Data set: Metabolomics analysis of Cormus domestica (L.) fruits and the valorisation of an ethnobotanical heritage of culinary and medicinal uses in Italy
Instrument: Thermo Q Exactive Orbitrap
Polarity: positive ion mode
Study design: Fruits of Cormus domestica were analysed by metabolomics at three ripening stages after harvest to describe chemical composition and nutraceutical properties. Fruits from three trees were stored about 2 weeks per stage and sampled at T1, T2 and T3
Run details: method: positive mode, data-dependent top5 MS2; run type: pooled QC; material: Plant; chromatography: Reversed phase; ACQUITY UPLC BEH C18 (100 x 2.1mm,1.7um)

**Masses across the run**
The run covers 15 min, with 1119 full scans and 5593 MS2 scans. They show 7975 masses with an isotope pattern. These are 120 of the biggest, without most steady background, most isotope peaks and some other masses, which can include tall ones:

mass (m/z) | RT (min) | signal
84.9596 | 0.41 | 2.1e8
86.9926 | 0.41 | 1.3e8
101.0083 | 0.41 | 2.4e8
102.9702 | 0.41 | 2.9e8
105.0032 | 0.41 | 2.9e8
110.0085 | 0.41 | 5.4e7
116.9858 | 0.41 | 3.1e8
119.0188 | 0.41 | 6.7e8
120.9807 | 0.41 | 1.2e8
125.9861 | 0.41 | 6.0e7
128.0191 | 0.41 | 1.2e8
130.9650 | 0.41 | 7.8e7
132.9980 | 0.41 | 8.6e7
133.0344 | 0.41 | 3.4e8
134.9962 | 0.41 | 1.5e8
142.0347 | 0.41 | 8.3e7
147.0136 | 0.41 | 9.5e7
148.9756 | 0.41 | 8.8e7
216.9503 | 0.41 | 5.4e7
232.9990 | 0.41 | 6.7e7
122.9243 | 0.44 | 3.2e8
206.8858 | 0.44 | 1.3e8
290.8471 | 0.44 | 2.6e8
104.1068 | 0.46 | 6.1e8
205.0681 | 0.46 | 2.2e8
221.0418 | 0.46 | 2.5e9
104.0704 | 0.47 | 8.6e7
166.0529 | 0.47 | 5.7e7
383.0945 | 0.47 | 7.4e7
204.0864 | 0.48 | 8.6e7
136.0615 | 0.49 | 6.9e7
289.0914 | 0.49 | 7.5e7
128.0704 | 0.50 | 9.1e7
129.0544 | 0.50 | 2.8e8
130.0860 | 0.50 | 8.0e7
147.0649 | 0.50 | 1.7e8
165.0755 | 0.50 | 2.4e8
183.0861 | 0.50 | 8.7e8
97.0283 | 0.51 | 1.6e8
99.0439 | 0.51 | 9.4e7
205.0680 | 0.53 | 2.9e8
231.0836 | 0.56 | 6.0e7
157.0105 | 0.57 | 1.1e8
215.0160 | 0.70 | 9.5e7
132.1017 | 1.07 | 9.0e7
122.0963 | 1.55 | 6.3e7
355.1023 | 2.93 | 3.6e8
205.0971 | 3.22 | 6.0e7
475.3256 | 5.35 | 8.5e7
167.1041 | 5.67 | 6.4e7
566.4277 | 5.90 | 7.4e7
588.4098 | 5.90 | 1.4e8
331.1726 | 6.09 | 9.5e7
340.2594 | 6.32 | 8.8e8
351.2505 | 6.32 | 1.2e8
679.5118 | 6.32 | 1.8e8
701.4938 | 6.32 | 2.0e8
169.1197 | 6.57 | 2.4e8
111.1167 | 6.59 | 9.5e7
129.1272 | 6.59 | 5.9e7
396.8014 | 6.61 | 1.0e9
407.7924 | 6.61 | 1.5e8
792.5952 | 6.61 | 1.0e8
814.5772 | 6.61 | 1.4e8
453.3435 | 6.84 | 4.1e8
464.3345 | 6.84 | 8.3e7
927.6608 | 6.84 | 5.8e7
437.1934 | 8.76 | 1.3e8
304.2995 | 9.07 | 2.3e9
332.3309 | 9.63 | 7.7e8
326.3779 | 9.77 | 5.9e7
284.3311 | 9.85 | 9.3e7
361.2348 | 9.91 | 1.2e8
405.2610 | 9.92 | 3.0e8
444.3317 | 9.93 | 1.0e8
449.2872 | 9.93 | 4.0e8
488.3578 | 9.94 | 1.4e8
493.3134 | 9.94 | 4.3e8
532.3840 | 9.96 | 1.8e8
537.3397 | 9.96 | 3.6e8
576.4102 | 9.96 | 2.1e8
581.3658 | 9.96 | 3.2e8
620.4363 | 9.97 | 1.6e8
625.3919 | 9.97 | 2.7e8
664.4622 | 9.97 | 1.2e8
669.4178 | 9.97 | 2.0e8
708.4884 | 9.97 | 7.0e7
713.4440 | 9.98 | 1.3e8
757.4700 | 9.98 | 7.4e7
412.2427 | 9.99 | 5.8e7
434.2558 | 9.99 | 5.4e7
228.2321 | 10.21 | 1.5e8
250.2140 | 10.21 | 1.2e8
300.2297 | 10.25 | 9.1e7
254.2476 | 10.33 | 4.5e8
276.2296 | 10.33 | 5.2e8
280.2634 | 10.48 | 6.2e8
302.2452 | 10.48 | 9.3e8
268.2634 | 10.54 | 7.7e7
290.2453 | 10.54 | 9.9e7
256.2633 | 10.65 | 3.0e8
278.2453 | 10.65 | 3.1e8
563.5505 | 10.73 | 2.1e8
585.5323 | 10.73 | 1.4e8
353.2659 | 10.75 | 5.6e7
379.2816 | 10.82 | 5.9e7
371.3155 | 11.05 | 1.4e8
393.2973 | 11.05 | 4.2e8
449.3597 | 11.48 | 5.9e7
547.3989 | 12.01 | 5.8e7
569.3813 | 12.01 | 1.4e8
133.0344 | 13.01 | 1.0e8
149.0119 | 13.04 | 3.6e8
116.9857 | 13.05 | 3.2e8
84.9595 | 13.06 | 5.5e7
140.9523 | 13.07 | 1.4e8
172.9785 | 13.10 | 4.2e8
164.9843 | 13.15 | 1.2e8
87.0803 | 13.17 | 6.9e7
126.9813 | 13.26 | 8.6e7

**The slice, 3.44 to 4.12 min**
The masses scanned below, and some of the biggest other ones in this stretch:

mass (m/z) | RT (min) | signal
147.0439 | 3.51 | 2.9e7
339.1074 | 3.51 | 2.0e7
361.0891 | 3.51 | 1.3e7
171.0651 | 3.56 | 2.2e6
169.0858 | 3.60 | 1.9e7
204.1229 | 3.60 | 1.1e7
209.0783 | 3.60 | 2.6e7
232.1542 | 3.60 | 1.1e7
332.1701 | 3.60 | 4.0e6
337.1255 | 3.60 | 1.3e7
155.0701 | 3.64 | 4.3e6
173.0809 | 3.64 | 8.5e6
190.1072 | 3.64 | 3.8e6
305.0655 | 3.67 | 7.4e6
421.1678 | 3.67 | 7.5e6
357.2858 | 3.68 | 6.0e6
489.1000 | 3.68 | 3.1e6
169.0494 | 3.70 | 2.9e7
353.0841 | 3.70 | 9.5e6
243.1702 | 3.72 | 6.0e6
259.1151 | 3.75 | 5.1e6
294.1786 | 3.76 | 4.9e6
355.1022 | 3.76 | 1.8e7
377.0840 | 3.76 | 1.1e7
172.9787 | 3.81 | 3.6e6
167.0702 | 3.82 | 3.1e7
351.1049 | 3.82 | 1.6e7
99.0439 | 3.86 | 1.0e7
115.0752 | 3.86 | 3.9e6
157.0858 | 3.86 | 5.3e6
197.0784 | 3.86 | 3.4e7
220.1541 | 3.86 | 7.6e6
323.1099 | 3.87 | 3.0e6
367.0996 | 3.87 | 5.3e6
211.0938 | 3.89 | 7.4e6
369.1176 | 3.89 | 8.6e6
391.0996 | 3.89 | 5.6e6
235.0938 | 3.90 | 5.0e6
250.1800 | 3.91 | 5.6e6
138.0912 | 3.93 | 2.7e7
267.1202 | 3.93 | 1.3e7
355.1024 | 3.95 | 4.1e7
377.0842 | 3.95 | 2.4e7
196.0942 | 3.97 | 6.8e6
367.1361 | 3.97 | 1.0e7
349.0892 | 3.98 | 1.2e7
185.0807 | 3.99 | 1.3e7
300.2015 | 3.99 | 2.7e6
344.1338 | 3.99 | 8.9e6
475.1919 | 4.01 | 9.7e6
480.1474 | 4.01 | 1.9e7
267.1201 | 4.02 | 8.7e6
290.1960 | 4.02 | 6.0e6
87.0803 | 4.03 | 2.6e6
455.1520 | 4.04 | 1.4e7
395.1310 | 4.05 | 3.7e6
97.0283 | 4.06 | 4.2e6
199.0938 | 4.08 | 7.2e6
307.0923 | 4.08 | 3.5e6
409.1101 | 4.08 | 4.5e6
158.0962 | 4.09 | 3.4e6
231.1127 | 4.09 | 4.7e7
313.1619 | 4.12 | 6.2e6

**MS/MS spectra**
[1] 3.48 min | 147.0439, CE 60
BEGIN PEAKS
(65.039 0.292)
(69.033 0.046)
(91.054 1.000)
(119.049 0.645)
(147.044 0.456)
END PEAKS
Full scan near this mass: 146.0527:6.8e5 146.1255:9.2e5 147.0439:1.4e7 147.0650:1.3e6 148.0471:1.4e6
Ion formula C9H7O2+; adduct and structure open. May be an in-source fragment. (p = 1.00).
Peak assignments:
- 65.039 C5H5+
- 91.054 C7H7+
- 119.049 C8H7O+
- 147.044 C9H7O2+ precursor

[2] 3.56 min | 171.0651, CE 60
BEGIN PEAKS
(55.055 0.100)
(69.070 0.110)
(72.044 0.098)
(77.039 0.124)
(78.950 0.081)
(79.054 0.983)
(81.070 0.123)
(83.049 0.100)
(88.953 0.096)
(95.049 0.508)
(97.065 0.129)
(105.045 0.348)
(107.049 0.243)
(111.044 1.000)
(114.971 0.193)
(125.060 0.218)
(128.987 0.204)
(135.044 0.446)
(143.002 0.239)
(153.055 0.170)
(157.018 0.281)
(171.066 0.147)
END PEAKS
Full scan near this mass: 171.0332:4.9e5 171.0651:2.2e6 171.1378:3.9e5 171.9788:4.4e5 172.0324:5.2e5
C8H11O4+; most likely C8H10O4 as [M+H]+. No structure assigned. (p = 0.92).
Peak assignments:
- 55.055 C4H7+
- 69.070 C5H9+
- 77.039 C6H5+
- 79.054 C6H7+
- 81.070 C6H9+
- 83.049 C5H7O+
- 95.049 C6H7O+
- 97.065 C6H9O+
- 107.049 C7H7O+
- 111.044 C6H7O2+
- 125.060 C7H9O2+
- 135.044 C8H7O2+
- 153.055 C8H9O3+
- 171.066 C8H11O4+ precursor

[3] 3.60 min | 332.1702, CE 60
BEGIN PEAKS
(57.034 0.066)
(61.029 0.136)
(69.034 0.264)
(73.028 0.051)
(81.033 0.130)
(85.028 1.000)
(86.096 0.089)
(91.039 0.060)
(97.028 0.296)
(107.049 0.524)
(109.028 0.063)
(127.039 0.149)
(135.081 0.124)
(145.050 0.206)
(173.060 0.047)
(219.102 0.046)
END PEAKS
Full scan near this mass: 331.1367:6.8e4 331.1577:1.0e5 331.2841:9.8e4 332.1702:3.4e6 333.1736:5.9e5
Ion formula C15H26NO7+; adduct and structure open. (p = 1.00).
Peak assignments:
- 57.034 C3H5O+
- 61.029 C2H5O2+
- 69.034 C4H5O+
- 73.028 C3H5O2+
- 81.033 C5H5O+
- 85.028 C4H5O2+
- 91.039 C3H7O3+
- 97.028 C5H5O2+
- 107.049 C7H7O+
- 109.028 C6H5O2+
- 127.039 C6H7O3+
- 135.081 C9H11O+
- 145.050 C6H9O4+
- 173.060 C11H9O2+
- 219.102 C13H15O3+

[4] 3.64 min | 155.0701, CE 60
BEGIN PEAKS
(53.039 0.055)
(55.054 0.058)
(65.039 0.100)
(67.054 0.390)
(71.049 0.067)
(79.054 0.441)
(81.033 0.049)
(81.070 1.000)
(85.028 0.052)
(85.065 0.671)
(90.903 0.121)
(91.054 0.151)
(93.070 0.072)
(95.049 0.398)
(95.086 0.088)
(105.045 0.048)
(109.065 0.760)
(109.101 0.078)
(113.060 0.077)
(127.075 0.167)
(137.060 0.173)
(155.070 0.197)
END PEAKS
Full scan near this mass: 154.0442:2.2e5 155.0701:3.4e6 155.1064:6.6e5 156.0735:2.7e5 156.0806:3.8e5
Ion formula C8H11O3+; adduct and structure open. (p = 1.00).
Peak assignments:
- 53.039 C4H5+
- 55.054 C4H7+
- 65.039 C5H5+
- 67.054 C5H7+
- 71.049 C4H7O+
- 79.054 C6H7+
- 81.033 C5H5O+
- 81.070 C6H9+
- 85.028 C4H5O2+
- 85.065 C5H9O+
- 91.054 C7H7+
- 93.070 C7H9+
- 95.049 C6H7O+
- 109.065 C7H9O+
- 113.060 C6H9O2+
- 127.075 C7H11O2+
- 137.060 C8H9O2+
- 155.070 C8H11O3+ precursor

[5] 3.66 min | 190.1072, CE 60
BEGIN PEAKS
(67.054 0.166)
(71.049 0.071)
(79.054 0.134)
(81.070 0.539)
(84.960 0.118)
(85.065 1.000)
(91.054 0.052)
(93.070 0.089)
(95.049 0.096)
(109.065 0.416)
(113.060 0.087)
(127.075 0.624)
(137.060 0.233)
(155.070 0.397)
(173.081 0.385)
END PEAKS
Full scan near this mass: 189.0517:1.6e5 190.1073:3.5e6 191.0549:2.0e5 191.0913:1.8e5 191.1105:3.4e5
Ion formula C8H16NO4+; adduct and structure open. (p = 1.00).
Peak assignments:
- 67.054 C5H7+
- 71.049 C4H7O+
- 79.054 C6H7+
- 81.070 C6H9+
- 85.065 C5H9O+
- 91.054 C7H7+
- 93.070 C7H9+
- 95.049 C6H7O+
- 109.065 C7H9O+
- 113.060 C6H9O2+
- 127.075 C7H11O2+
- 137.060 C8H9O2+
- 155.070 C8H11O3+
- 173.081 C8H13O4+

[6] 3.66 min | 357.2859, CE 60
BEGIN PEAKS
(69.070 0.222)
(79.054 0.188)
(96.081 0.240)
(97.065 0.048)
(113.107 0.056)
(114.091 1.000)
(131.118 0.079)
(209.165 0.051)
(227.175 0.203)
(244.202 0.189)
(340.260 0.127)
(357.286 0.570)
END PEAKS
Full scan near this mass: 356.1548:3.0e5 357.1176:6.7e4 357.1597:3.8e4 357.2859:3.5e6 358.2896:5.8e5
C18H37N4O3+; most likely C18H36N4O3 as [M+H]+. No structure assigned. (p = 0.95).
Possible structures for C18H36N4O3 [M+H]+ (probability):
- NCCCCCC(=O)NCCCCCC(=O)NCCCCCC(N)=O (in silico), p=21%
- something else, p=79%
Peak assignments:
- 69.070 C5H9+
- 79.054 C6H7+
- 96.081 C6H10N+
- 97.065 C6H9O+
- 113.107 C6H13N2+
- 114.091 C6H12NO+
- 131.118 C6H15N2O+
- 209.165 C12H21N2O+
- 227.175 C12H23N2O2+
- 244.202 C12H26N3O2+
- 340.260 C18H34N3O3+
- 357.286 C18H37N4O3+ precursor

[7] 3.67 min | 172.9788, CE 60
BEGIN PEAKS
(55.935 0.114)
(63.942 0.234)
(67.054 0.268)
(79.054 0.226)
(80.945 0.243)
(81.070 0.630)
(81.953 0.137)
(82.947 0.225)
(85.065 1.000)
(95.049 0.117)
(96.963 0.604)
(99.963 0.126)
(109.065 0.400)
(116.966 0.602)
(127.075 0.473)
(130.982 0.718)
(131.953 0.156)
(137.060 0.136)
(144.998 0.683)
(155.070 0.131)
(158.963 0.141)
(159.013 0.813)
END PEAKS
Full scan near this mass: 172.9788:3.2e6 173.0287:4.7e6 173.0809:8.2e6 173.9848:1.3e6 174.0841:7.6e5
Likely inorganic or metal-containing ion. (p = 0.80) The spectrum may be mixed.

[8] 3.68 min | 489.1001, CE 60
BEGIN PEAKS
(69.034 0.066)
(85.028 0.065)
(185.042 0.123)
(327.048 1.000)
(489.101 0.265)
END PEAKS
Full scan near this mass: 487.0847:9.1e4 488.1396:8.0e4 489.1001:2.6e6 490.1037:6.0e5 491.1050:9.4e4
C21H22NaO12+; most likely C21H22O12 as [M+Na]+. No structure assigned. (p = 0.96).
Peak assignments:
- 69.034 C4H5O+
- 85.028 C4H5O2+
- 185.042 C6H10NaO5+
- 327.048 C15H12NaO7+
- 489.101 C21H22NaO12+ precursor

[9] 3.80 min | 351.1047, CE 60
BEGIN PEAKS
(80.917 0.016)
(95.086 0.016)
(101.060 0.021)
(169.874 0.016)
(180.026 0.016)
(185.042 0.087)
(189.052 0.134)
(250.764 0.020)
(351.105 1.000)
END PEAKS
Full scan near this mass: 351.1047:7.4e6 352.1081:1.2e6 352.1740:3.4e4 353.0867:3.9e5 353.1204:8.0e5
C15H20NaO8+; most likely C15H20O8 as [M+Na]+. No structure assigned. (p = 0.99).
Possible structures for C15H20O8 [M+Na]+ (probability):
- Paeonoside, COc1ccc(C(C)=O)c(OC2OC(CO)C(O)C(O)C2O)c1, p=23%
- CC(=O)c1c(C)cc(OC2OC(CO)C(O)C(O)C2O)cc1O, p=8%
- Dihydromelilotoside, O=C(O)CCc1ccccc1OC1OC(CO)C(O)C(O)C1O, p=6%
- 2-Acetyl-5-hydroxy-3-methylphenyl beta-D-glucopyranoside, CC(=O)c1c(C)cc(O)cc1OC1OC(CO)C(O)C(O)C1O, p=3%
- something else, p=60%
Peak assignments:
- 95.086 C7H11+
- 101.060 C5H9O2+
- 185.042 C6H10NaO5+
- 189.052 C9H10NaO3+
- 351.105 C15H20NaO8+ precursor

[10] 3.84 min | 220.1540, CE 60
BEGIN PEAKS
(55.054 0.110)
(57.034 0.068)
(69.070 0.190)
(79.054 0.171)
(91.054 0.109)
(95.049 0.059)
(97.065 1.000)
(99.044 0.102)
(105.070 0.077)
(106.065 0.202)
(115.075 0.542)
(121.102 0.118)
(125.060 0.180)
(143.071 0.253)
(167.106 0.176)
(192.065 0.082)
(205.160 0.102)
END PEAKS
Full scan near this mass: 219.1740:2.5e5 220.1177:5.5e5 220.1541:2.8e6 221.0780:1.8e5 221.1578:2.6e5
Ion formula C10H22NO4+; adduct and structure open. (p = 1.00).
Peak assignments:
- 55.054 C4H7+
- 57.034 C3H5O+
- 69.070 C5H9+
- 79.054 C6H7+
- 91.054 C7H7+
- 95.049 C6H7O+
- 97.065 C6H9O+
- 99.044 C5H7O2+
- 105.070 C8H9+
- 115.075 C6H11O2+
- 121.102 C9H13+
- 125.060 C7H9O2+
- 143.071 C7H11O3+
- 167.106 C10H15O2+

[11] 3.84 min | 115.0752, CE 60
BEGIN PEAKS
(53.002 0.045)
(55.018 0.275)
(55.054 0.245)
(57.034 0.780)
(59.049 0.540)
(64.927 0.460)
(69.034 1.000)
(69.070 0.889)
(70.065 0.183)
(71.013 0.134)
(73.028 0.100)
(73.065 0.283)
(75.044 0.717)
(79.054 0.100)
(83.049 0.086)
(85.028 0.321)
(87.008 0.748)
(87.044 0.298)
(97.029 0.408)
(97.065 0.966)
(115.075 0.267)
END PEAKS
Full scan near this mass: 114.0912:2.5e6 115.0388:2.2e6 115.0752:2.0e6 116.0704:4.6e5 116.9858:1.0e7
Neutral losses: H2O to 97.065, CH2O2 to 69.070, C2H6O to 69.034. Low-mass fragments fit 97.065 C6H9O+, 87.044 C4H7O2+, 85.028 C4H5O2+, 83.049 C5H7O+, 75.044 C3H7O2+, 73.065 C4H9O+, 73.028 C3H5O2+, 71.013 C3H3O2+, 70.065 C4H8N+, 69.070 C5H9+, 69.034 C4H5O+, 59.049 C3H7O+, 57.034 C3H5O+, 55.054 C4H7+, 55.018 C3H3O+. Often a marker: 70.065 (proline immonium); isomers are possible. Formula: undetermined. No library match. The spectrum may be mixed.

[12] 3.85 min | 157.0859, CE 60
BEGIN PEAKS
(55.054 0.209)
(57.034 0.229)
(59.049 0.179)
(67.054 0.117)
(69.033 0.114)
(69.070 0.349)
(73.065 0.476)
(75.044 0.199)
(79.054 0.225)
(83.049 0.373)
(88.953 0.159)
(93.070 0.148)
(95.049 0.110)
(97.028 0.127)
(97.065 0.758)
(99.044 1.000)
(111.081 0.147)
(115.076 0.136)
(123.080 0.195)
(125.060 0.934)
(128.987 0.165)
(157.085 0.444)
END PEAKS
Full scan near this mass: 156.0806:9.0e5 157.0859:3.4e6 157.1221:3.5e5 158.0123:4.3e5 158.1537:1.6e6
Ion formula C8H13O3+; adduct and structure open. (p = 1.00).
Peak assignments:
- 55.054 C4H7+
- 57.034 C3H5O+
- 59.049 C3H7O+
- 67.054 C5H7+
- 69.033 C4H5O+
- 69.070 C5H9+
- 73.065 C4H9O+
- 75.044 C3H7O2+
- 79.054 C6H7+
- 83.049 C5H7O+
- 93.070 C7H9+
- 95.049 C6H7O+
- 97.028 C5H5O2+
- 97.065 C6H9O+
- 99.044 C5H7O2+
- 111.081 C7H11O+
- 115.076 C6H11O2+
- 125.060 C7H9O2+
- 157.085 C8H13O3+ precursor

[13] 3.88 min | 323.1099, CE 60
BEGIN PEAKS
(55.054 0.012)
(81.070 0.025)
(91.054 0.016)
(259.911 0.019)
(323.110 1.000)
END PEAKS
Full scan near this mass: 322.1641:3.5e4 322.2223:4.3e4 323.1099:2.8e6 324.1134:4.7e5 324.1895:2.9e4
Tentatively Salidroside, OCC1OC(OCCc2ccc(O)cc2)C(O)C(O)C1O or a related isomer (C14H20O7, [M+Na]+). (p = 0.52).
Possible structures for C14H20O7 [M+Na]+ (probability):
- Salidroside, OCC1OC(OCCc2ccc(O)cc2)C(O)C(O)C1O, p=48%
- something else, p=52%
Peak assignments:
- 55.054 C4H7+
- 81.070 C6H9+
- 91.054 C7H7+
- 323.110 C14H20NaO7+ precursor

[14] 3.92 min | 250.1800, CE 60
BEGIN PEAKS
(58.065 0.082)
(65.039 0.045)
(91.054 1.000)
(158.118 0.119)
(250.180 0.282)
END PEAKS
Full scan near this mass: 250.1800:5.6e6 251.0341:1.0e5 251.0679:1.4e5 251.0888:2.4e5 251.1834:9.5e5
C15H24NO2+; most likely C15H24NO2 as [M]+. No structure assigned. (p = 0.91). Class: Benzene and substituted derivatives.
Possible structures for C15H24NO2 [M]+ (probability):
- C[N+](C)(CCCCCC(=O)O)Cc1ccccc1 (in silico), p=23%
- something else, p=77%
Peak assignments:
- 58.065 C3H8N+
- 65.039 C5H5+
- 91.054 C7H7+
- 158.118 C8H16NO2+
- 250.180 C15H24NO2+ precursor

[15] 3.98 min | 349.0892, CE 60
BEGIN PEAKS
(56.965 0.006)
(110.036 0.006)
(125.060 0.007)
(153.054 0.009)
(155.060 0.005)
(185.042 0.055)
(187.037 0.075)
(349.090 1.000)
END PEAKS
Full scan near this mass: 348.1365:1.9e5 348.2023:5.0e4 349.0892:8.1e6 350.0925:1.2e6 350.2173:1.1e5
Ion formula C15H18NaO8+; adduct and structure open. (p = 0.99).
Peak assignments:
- 125.060 C7H9O2+
- 153.054 C8H9O3+
- 185.042 C6H10NaO5+
- 187.037 C9H8NaO3+
- 349.090 C15H18NaO8+ precursor

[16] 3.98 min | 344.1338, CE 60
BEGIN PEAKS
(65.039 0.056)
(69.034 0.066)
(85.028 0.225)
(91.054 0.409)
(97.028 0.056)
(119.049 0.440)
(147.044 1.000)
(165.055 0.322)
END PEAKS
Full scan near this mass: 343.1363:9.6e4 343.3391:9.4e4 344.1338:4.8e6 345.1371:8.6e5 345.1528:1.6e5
Tentatively Coumaroyl Hexoside, O=C(C=Cc1ccc(O)cc1)OC1OC(CO)C(O)C(O)C1O or a related isomer (C15H18O8, [M+NH4]+). (p = 0.53).
Peak assignments:
- 65.039 C5H5+
- 69.034 C4H5O+
- 85.028 C4H5O2+
- 91.054 C7H7+
- 97.028 C5H5O2+
- 119.049 C8H7O+
- 147.044 C9H7O2+
- 165.055 C9H9O3+

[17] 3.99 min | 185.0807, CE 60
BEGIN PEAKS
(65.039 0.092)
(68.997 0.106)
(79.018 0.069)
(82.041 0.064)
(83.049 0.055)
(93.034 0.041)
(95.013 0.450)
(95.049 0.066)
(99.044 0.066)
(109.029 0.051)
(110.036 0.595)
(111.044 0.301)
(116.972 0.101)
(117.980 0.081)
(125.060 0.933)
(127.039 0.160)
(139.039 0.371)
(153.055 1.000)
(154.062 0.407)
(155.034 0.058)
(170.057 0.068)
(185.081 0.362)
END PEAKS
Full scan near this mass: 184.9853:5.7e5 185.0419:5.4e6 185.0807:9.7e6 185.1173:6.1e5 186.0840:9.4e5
Ion formula C9H13O4+; adduct and structure open. (p = 1.00). Class: Phenols.
Peak assignments:
- 65.039 C5H5+
- 68.997 C3HO2+
- 79.018 C5H3O+
- 83.049 C5H7O+
- 93.034 C6H5O+
- 95.013 C5H3O2+
- 95.049 C6H7O+
- 99.044 C5H7O2+
- 109.029 C6H5O2+
- 110.036 C6H6O2+•
- 111.044 C6H7O2+
- 125.060 C7H9O2+
- 127.039 C6H7O3+
- 139.039 C7H7O3+
- 153.055 C8H9O3+
- 154.062 C8H10O3+•
- 155.034 C7H7O4+
- 185.081 C9H13O4+ precursor

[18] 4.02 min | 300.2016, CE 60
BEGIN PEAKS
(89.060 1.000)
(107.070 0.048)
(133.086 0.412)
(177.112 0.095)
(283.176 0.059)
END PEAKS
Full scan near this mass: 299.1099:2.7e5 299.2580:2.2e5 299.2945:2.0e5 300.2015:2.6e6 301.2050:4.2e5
C12H26O7, seen as [M+NH4]+; assigned to Hexaethylene glycol, OCCOCCOCCOCCOCCOCCO. (p = 0.93).
Possible structures for C12H26O7 [M+NH4]+ (probability):
- Hexaethylene glycol, OCCOCCOCCOCCOCCOCCO, p=93%
- something else, p=7%
Peak assignments:
- 89.060 C4H9O2+ from *CCOCCO
- 107.070 C4H11O3+ from *OCCOCCO
- 133.086 C6H13O3+ from *CCOCCOCCO
- 283.176 C12H27O7+

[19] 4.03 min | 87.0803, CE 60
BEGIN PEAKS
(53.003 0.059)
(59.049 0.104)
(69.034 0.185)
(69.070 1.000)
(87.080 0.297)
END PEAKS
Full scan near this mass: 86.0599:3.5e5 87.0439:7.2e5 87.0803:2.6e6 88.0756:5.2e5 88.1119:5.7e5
C5H11O+; most likely C5H10O as [M+H]+. No structure assigned. (p = 0.92). Class: Organooxygen compounds.
Possible structures for C5H10O [M+H]+ (probability):
- 2-methyl-3-buten-2-ol, C=CC(C)(C)O, p=33%
- Cyclopentanol, OC1CCCC1, p=8%
- 2-Pentanone, CCCC(C)=O, p=3%
- Isovaleraldehyde, CC(C)CC=O, p=3%
- 2-methylbutanal, CCC(C)C=O, p=3%
- something else, p=50%
Peak assignments:
- 59.049 C3H7O+
- 69.070 C5H9+
- 87.080 C5H11O+ precursor

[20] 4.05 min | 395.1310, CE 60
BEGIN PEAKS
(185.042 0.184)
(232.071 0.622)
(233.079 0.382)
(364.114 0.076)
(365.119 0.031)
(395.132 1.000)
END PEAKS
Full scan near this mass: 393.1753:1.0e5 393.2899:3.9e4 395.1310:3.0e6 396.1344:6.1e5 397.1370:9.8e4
C17H24O9, seen as [M+Na]+. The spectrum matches Syringin, COc1cc(C=CCO)cc(OC)c1OC1OC(CO)C(O)C(O)C1O (MSI level 2). Stereochemistry is not determined.
Peak assignments:
- 185.042 C6H10NaO5+
- 232.071 C11H13NaO4+•
- 233.079 C11H14NaO4+
- 364.114 C16H21NaO8+•
- 395.132 C17H24NaO9+ precursor

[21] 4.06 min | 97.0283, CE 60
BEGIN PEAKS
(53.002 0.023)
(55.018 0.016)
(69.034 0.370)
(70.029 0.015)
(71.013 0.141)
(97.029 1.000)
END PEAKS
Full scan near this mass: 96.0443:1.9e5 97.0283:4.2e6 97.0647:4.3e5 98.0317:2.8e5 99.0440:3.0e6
Ion formula C5H5O2+; adduct and structure open. May be an in-source fragment. (p = 1.00).
Peak assignments:
- 53.002 C3HO+
- 55.018 C3H3O+
- 69.034 C4H5O+
- 71.013 C3H3O2+
- 97.029 C5H5O2+ precursor

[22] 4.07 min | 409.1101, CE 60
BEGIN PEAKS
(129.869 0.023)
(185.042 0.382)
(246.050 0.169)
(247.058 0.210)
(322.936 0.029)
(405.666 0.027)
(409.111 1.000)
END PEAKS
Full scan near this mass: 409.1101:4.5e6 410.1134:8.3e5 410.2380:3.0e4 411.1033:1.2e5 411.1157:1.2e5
C17H22NaO10+; most likely C17H22O10 as [M+Na]+. No structure assigned. (p = 0.96). Class: Organooxygen compounds.
Possible structures for C17H22O10 [M+Na]+ (probability):
- Sinapic acid O-glucoside, COc1cc(C=CC(=O)O)cc(OC)c1OC1OC(CO)C(O)C(O)C1O, p=48%
- Sinapoylhexoside, COc1cc(C=CC(=O)OC2OC(CO)C(O)C(O)C2O)cc(OC)c1O, p=3%
- something else, p=49%
Peak assignments:
- 185.042 C6H10NaO5+
- 246.050 C11H11NaO5+•
- 247.058 C11H12NaO5+
- 409.111 C17H22NaO10+ precursor

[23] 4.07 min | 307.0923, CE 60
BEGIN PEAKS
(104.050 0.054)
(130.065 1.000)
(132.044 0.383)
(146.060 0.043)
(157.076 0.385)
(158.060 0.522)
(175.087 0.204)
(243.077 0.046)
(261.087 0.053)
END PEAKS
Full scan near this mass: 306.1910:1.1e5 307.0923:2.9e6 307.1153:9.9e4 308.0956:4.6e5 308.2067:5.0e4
C14H15N2O6+; most likely C14H14N2O6 as [M+H]+. No structure assigned. (p = 0.95).
Possible structures for C14H14N2O6 [M+H]+ (probability):
- O=C(O)CC(=O)NC(CC1C(=O)Nc2ccccc21)C(=O)O (in silico), p=15%
- something else, p=85%
Peak assignments:
- 104.050 C7H6N+
- 130.065 C9H8N+
- 132.044 C8H6NO+
- 146.060 C9H8NO+
- 157.076 C10H9N2+
- 158.060 C10H8NO+
- 175.087 C10H11N2O+
- 243.077 C13H11N2O3+
- 261.087 C13H13N2O4+

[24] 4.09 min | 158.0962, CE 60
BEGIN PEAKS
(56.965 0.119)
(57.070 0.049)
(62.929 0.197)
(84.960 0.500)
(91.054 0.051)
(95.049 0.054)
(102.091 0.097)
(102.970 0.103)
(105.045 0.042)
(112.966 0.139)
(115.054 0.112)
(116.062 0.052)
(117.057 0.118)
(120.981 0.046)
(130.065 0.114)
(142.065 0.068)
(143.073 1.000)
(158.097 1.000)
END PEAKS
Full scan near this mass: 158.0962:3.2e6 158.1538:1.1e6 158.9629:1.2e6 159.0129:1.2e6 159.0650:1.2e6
Ion formula C11H12N+; adduct and structure open. May be an in-source fragment. (p = 0.98).
Peak assignments:
- 91.054 C7H7+
- 115.054 C9H7+
- 117.057 C8H7N+•
- 130.065 C9H8N+
- 142.065 C10H8N+
- 143.073 C10H9N+•
- 158.097 C11H12N+ precursor

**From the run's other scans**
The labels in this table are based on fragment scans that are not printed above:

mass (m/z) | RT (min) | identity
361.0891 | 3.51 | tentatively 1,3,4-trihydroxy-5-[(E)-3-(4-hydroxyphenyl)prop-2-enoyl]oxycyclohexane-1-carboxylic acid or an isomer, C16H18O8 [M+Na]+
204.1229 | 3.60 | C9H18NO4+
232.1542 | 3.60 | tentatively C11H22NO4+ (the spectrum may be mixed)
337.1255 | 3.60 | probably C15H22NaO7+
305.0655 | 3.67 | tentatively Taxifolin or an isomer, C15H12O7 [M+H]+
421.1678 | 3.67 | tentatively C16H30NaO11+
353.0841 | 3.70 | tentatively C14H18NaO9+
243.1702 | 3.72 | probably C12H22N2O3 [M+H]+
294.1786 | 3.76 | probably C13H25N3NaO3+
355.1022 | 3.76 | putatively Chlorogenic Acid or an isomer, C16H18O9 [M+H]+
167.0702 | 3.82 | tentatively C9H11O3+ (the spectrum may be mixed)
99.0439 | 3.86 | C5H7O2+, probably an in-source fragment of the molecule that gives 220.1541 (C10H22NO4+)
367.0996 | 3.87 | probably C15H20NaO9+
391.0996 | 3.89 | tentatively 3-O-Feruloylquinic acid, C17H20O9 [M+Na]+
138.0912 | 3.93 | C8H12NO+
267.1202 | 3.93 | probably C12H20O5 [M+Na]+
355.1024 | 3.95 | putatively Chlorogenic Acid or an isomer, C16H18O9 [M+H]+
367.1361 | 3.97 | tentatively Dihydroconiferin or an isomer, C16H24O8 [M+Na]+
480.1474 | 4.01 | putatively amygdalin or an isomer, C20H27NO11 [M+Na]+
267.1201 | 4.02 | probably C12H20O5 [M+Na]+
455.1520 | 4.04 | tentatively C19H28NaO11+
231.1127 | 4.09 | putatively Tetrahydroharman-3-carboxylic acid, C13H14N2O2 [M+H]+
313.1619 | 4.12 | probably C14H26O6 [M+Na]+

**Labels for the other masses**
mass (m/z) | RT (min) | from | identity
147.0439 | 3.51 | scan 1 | C9H7O2+
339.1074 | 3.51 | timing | probably [M+H]+ of the molecule that gives 361.0891 (C16H18O8)
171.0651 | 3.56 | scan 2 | probably C8H10O4 [M+H]+
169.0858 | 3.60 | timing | probably [M+H-H2O]+ of the molecule that gives 204.1229 (C9H14O4)
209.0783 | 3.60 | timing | probably [M+Na]+ of the molecule that gives 204.1229 (C9H14O4)
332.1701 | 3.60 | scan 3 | C15H26NO7+
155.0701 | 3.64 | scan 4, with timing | probably [M+H-H2O]+ of the molecule that gives 190.1072 (C8H12O4)
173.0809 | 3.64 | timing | probably [M+H]+ of the molecule that gives 190.1072 (C8H12O4)
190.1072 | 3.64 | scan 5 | C8H16NO4+, which with 173.0809 and 155.0701 fits [M+NH4]+ of C8H12O4
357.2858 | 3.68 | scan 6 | probably C18H36N4O3 [M+H]+
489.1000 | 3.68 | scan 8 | probably C21H22O12 [M+Na]+
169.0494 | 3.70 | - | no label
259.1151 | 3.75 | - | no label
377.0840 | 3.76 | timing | probably [M+Na]+ of the molecule that gives 355.1022 (putatively Chlorogenic Acid or an isomer)
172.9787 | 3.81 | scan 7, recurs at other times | probably an inorganic or metal-containing ion (perhaps background, or a peak's tail)
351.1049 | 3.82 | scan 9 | probably C15H20O8 [M+Na]+
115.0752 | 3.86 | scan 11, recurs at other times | no label (perhaps background, or a peak's tail)
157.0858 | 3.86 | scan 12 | C8H13O3+
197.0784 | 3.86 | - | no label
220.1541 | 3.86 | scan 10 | C10H22NO4+
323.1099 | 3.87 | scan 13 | tentatively Salidroside or an isomer, C14H20O7 [M+Na]+
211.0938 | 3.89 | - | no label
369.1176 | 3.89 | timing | probably [M+H]+ of the molecule that gives 391.0996 (tentatively 3-O-Feruloylquinic acid)
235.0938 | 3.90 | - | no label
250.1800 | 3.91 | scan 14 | probably C15H24NO2 [M]+
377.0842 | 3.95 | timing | probably [M+Na]+ of the molecule that gives 355.1024 (putatively Chlorogenic Acid or an isomer)
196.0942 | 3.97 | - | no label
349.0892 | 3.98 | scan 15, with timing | probably [M+Na]+ of the molecule that gives 344.1338 (tentatively Coumaroyl Hexoside or an isomer)
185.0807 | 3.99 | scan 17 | C9H13O4+
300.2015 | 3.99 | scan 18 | Hexaethylene glycol, C12H26O7 [M+NH4]+, usually a lab contaminant
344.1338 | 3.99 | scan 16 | tentatively Coumaroyl Hexoside or an isomer, C15H18O8 [M+NH4]+
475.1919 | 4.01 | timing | probably [M+NH4]+ of the molecule that gives 480.1474 (putatively amygdalin or an isomer)
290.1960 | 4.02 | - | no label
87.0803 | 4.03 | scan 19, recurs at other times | probably C5H10O [M+H]+ (perhaps background, or a peak's tail)
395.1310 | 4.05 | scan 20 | putatively Syringin or an isomer, C17H24O9 [M+Na]+
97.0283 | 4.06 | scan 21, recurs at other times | C5H5O2+ (perhaps background, or a peak's tail)
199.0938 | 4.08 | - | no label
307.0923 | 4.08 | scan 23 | probably C14H14N2O6 [M+H]+
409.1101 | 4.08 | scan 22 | probably C17H22O10 [M+Na]+
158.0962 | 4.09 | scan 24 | C11H12N+

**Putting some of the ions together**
- At 3.51 min, 2 masses probably come from one molecule, tentatively 1,3,4-trihydroxy-5-[(E)-3-(4-hydroxyphenyl)prop-2-enoyl]oxycyclohexane-1-carboxylic acid or an isomer (C16H18O8): 361.0891 [M+Na]+ and 339.1074 [M+H]+.
- At 3.60 min, 3 masses probably come from one molecule, C9H14O4: 204.1229 [M+NH4]+, 209.0783 [M+Na]+ and 169.0858 [M+H-H2O]+.
- At 3.64 min, 3 masses probably come from one molecule, C8H12O4: 190.1072 [M+NH4]+, 173.0809 [M+H]+ and 155.0701 [M+H-H2O]+.
- At 3.76 min, 2 masses probably come from one molecule, putatively Chlorogenic Acid or an isomer (C16H18O9): 355.1022 [M+H]+ and 377.0840 [M+Na]+.
- At 3.89 min, 2 masses probably come from one molecule, tentatively 3-O-Feruloylquinic acid (C17H20O9): 391.0996 [M+Na]+ and 369.1176 [M+H]+.
- At 3.95 min, 2 masses probably come from one molecule, putatively Chlorogenic Acid or an isomer (C16H18O9): 355.1024 [M+H]+ and 377.0842 [M+Na]+.
- At 3.99 min, 2 masses probably come from one molecule, tentatively Coumaroyl Hexoside or an isomer (C15H18O8): 344.1338 [M+NH4]+ and 349.0892 [M+Na]+.
- At 4.01 min, 2 masses probably come from one molecule, putatively amygdalin or an isomer (C20H27NO11): 480.1474 [M+Na]+ and 475.1919 [M+NH4]+.